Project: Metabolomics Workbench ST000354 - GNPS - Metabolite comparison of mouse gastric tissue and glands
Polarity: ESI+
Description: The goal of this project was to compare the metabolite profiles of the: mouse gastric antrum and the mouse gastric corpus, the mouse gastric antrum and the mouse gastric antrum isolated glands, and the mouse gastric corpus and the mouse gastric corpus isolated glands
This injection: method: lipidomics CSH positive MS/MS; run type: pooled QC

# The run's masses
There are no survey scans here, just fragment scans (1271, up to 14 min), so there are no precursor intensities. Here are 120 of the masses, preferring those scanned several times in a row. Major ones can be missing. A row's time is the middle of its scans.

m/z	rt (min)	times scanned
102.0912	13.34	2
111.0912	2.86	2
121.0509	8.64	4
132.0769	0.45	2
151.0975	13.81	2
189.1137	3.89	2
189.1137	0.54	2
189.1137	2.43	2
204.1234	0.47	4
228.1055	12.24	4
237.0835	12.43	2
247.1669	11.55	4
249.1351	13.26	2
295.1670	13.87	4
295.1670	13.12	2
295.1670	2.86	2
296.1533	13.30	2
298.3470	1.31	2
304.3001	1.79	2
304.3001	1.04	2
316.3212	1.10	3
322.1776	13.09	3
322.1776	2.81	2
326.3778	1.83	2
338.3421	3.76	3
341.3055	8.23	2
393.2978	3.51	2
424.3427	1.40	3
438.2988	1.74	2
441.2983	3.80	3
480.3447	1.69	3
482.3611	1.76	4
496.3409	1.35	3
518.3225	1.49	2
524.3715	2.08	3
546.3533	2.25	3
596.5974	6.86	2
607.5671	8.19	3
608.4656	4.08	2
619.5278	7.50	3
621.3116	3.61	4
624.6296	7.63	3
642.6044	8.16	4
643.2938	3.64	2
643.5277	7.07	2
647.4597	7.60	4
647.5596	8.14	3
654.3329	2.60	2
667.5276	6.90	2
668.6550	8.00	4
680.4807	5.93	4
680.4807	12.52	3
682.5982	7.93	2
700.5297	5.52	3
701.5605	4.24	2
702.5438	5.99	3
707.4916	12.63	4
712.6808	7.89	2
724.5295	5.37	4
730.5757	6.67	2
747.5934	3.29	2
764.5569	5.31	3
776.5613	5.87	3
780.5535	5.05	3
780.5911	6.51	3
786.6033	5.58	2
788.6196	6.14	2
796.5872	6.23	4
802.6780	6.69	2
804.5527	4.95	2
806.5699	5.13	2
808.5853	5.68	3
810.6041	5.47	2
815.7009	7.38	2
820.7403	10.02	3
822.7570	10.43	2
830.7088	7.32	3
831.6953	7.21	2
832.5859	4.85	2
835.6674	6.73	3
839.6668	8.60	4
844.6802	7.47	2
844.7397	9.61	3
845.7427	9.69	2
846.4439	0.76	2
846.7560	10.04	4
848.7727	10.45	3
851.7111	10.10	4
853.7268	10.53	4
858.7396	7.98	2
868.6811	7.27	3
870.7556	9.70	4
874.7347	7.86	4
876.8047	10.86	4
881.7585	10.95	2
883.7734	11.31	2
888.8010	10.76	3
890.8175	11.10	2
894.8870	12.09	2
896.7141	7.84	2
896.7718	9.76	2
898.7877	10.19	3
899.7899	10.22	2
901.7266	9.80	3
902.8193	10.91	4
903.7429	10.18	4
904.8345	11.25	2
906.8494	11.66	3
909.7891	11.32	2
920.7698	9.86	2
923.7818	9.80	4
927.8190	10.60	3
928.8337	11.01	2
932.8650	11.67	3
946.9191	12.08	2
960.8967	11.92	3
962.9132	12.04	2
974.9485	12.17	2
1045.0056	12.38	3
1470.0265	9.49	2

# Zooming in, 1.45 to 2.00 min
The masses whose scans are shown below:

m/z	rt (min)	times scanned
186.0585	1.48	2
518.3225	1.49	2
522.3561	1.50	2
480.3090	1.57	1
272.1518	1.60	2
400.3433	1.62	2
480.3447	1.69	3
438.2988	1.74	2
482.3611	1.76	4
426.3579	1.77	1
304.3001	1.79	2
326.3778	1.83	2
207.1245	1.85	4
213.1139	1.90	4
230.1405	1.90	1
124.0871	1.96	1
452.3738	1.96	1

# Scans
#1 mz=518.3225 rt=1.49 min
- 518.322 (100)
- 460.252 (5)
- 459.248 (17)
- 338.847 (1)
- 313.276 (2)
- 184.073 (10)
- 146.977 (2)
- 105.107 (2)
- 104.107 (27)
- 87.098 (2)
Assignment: Tentative: LPC 16:0 (C24H50NO7P, [M+Na]+). Compound class: lysophosphatidylcholine.

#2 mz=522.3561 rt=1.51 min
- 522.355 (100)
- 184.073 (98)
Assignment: Composition C26H53NO7P+; not identified further. Likely class: Glycerophospholipids.

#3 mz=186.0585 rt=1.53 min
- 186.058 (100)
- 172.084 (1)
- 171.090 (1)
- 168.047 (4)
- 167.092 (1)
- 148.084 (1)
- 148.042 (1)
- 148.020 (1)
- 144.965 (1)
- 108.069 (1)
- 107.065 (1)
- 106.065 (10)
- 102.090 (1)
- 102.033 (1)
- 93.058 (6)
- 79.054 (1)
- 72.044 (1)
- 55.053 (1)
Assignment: Losses from the precursor: H2O to 168.047. Assigned ions: 168.047 C8H10NOS+, 106.065 C7H8N+, 102.033 C7H4N+, 79.054 C6H7+, 72.044 C3H6NO+, 55.053 C4H7+. C8H12NO2S+; most likely C8H11NO2S as [M+H]+. No structure assigned.

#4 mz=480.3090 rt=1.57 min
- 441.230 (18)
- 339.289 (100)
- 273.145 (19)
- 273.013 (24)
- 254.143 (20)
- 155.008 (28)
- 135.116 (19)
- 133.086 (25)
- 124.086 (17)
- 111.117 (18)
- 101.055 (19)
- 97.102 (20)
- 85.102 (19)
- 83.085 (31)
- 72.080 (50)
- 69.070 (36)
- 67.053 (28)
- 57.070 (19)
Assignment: Peaks explained: 339.289 C21H39O3+, 83.085 C6H11+, 72.080 C4H10N+, 69.070 C5H9+. [M+H]+ of LPE 18:1, C23H46NO7P (rule-based lipid annotation).

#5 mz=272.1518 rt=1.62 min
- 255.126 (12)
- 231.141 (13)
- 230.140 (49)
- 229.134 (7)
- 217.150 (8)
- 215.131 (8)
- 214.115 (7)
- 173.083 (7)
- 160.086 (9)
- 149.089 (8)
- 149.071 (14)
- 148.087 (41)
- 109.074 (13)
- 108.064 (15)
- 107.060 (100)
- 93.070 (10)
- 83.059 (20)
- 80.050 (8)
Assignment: Losses from the precursor: C2H2O to 230.140. Small ions: 107.060 C6H7N2+, 93.070 C7H9+. Formula candidates: C14H18N5O+, score 0.72. Top candidate: [M+H]+ of C14H17N5O.

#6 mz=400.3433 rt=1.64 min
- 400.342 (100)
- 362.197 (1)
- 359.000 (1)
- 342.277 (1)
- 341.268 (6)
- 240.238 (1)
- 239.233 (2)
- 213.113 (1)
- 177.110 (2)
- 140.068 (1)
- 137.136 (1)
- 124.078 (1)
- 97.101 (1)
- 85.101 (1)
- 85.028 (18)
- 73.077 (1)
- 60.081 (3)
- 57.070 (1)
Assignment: Fragments are those of a acylcarnitine. Mass fits CAR 16:0, C23H45NO4, as [M+H]+.

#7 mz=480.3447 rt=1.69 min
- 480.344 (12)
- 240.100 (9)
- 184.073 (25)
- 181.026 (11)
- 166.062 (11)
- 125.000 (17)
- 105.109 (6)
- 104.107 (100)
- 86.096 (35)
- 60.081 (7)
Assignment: Fragment formulas: 184.073 C5H15NO4P+, 125.000 C2H6O4P+, 104.107 C5H14NO+, 86.096 C5H12N+. Composition C24H51NO6P+; not identified further. Likely class: Glycerophospholipids.

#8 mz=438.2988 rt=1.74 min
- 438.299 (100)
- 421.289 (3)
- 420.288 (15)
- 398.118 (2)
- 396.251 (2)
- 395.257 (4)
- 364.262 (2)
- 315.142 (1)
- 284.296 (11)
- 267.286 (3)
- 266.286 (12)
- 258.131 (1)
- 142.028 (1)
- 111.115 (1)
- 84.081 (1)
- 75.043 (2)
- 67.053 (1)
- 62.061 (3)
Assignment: Losses from the precursor: C3H6 to 396.251. Composition C21H45NO6P+; not identified further. A better scan would help confirm this.

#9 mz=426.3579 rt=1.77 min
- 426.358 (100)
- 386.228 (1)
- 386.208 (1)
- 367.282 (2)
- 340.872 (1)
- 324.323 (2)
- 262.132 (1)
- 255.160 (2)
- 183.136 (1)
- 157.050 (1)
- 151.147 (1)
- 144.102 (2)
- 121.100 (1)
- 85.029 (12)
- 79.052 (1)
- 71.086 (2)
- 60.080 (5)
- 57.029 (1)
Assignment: Level 3: CAR 18:1 | C25H47NO4 | [M+H]+.

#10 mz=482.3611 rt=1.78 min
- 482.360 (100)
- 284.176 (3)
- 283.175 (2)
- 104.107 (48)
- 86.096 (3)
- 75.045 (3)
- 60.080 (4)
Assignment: Likely the lipid LPC O-16:0 (C24H52NO6P, [M+H]+). A better scan would help confirm this.

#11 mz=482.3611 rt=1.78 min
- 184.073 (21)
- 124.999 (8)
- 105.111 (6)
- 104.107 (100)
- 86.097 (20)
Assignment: Diagnostic: 184.073 phosphocholine head group, 104.107 choline. Lipid LPC O-16:0 (C24H52NO6P, [M+H]+), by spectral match. Class: ether lysophosphatidylcholine.

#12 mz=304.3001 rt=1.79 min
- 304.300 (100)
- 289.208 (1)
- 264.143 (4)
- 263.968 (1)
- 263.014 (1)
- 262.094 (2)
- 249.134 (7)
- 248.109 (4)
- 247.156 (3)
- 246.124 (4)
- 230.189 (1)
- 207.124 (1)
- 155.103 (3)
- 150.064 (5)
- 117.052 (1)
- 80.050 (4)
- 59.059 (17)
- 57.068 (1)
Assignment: Composition C21H38N+; not identified further. A better scan would help confirm this.

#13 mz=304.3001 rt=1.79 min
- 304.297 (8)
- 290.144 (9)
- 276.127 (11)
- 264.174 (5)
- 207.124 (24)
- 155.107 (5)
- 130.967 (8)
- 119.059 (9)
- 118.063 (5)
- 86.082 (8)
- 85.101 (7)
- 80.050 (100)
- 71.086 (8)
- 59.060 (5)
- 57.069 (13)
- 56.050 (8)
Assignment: Composition C21H38N+; not identified further. Likely class: Pyridines and derivatives.

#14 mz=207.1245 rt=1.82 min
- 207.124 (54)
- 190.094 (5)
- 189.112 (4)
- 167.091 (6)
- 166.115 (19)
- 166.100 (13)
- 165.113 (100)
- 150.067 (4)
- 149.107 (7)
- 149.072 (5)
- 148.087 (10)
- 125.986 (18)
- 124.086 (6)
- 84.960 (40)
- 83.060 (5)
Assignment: Losses from the precursor: C2H2O to 165.113. Best ion formula, uncertain: C10H15N4O+. A better scan would help confirm this.

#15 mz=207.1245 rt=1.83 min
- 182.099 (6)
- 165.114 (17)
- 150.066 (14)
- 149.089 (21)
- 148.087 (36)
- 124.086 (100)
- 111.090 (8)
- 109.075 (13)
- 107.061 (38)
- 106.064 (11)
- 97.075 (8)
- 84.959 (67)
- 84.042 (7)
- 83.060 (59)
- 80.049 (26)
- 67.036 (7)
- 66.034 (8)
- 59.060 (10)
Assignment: Composition C10H15N4O+; not identified further.

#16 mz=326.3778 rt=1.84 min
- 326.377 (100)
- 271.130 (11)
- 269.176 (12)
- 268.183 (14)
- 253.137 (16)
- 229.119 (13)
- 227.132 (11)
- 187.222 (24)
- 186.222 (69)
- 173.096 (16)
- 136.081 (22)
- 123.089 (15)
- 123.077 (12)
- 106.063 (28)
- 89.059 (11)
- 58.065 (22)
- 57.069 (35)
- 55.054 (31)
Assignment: Tentatively Didecyl-dimethylammonium, CCCCCCCCCC[N+](C)(C)CCCCCCCCCC or a related isomer (C22H48N, [M]+).

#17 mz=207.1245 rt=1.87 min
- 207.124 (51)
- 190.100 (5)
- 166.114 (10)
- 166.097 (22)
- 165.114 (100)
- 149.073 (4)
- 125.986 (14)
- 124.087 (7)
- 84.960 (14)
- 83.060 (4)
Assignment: Losses from the precursor: C2H2O to 165.114. C10H15N4O+; most likely C10H14N4O as [M+H]+. No structure assigned.

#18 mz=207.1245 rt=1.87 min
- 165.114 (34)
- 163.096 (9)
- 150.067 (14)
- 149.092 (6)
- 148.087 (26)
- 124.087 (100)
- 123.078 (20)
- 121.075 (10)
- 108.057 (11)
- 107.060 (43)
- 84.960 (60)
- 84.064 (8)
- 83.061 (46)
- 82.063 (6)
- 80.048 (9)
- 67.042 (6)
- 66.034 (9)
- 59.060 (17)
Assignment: Composition C10H15N4O+; not identified further.

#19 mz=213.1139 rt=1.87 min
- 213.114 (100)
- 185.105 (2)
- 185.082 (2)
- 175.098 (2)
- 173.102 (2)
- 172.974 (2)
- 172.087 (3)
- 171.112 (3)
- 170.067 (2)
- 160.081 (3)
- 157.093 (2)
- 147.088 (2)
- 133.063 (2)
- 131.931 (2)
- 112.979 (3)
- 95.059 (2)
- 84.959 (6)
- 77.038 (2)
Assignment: Losses from the precursor: C2H4 to 185.082. Best ion formula, uncertain: C12H13N4+. A better scan would help confirm this.

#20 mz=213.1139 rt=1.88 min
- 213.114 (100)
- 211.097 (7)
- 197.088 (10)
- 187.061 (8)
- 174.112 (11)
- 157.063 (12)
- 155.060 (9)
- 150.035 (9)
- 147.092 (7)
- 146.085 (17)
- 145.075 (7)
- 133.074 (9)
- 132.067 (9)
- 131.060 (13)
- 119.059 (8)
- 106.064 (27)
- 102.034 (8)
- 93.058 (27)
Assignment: C12H13N4+; most likely C12H12N4 as [M+H]+. No structure assigned. A better scan would help confirm this.

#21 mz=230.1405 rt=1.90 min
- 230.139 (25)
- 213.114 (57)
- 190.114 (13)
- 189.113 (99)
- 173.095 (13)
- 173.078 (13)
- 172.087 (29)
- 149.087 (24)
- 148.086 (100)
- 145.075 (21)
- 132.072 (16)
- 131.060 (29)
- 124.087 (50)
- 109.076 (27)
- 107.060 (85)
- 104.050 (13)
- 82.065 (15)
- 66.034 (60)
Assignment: Assigned ions: 189.113 C10H13N4+, 172.087 C10H10N3+, 148.086 C8H10N3+, 124.087 C6H10N3+, 107.060 C6H7N2+, 66.034 C4H4N+. Composition C12H16N5+; not identified further.

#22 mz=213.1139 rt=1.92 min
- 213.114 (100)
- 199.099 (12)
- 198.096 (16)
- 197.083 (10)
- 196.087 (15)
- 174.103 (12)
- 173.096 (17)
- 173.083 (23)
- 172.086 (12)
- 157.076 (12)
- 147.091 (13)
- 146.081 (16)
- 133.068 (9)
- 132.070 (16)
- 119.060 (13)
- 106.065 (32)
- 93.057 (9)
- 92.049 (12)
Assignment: Losses from the precursor: NH3 to 196.087. Fragment formulas: 173.083 C9H9N4+, 106.065 C7H8N+. Best ion formula, uncertain: C12H13N4+.

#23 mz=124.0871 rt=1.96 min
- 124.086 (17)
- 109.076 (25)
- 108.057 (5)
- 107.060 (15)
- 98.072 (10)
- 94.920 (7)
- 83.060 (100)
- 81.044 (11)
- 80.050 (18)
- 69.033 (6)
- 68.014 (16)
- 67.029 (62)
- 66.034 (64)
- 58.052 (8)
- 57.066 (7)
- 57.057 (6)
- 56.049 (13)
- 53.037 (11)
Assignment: Fragments: 83.060 C4H7N2+, 80.050 C5H6N+, 67.029 C3H3N2+, 66.034 C4H4N+. Composition C6H10N3+; not identified further. Likely class: Diazines. Possibly formed in the source.

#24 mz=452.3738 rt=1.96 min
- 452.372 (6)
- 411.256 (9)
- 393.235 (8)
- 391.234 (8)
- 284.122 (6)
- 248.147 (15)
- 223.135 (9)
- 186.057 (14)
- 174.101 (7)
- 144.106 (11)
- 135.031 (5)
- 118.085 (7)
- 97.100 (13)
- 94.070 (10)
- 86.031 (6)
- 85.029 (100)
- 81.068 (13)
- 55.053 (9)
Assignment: Composition C27H50NO4+; not identified further. Likely class: Fatty Acyls.

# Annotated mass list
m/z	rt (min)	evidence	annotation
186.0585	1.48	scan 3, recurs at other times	probably C8H11NO2S [M+H]+ (perhaps background, or a peak's tail)
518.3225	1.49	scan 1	tentatively LPC 16:0 or an isomer, C24H50NO7P [M+Na]+
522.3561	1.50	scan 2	C26H53NO7P+
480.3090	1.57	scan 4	LPE 18:1, C23H46NO7P [M+H]+
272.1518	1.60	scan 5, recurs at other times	not assigned (perhaps background, or a peak's tail)
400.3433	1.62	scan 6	CAR 16:0, C23H45NO4 [M+H]+
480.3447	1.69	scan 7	C24H51NO6P+
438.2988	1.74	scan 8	probably C21H45NO6P+
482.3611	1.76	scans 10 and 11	likely LPC O-16:0, C24H52NO6P [M+H]+
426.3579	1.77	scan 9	CAR 18:1, C25H47NO4 [M+H]+
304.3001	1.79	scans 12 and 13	probably C21H38N+
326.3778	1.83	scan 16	tentatively Didecyl-dimethylammonium or an isomer, C22H48N [M]+, usually a lab contaminant
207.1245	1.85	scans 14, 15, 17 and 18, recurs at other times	probably C10H14N4O [M+H]+ (perhaps background, or a peak's tail)
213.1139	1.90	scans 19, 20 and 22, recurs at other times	probably C12H12N4 [M+H]+ (perhaps background, or a peak's tail)
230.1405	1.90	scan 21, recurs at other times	C12H16N5+ (perhaps background, or a peak's tail)
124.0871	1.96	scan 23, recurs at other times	C6H10N3+ (perhaps background, or a peak's tail)
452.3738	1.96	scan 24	C27H50NO4+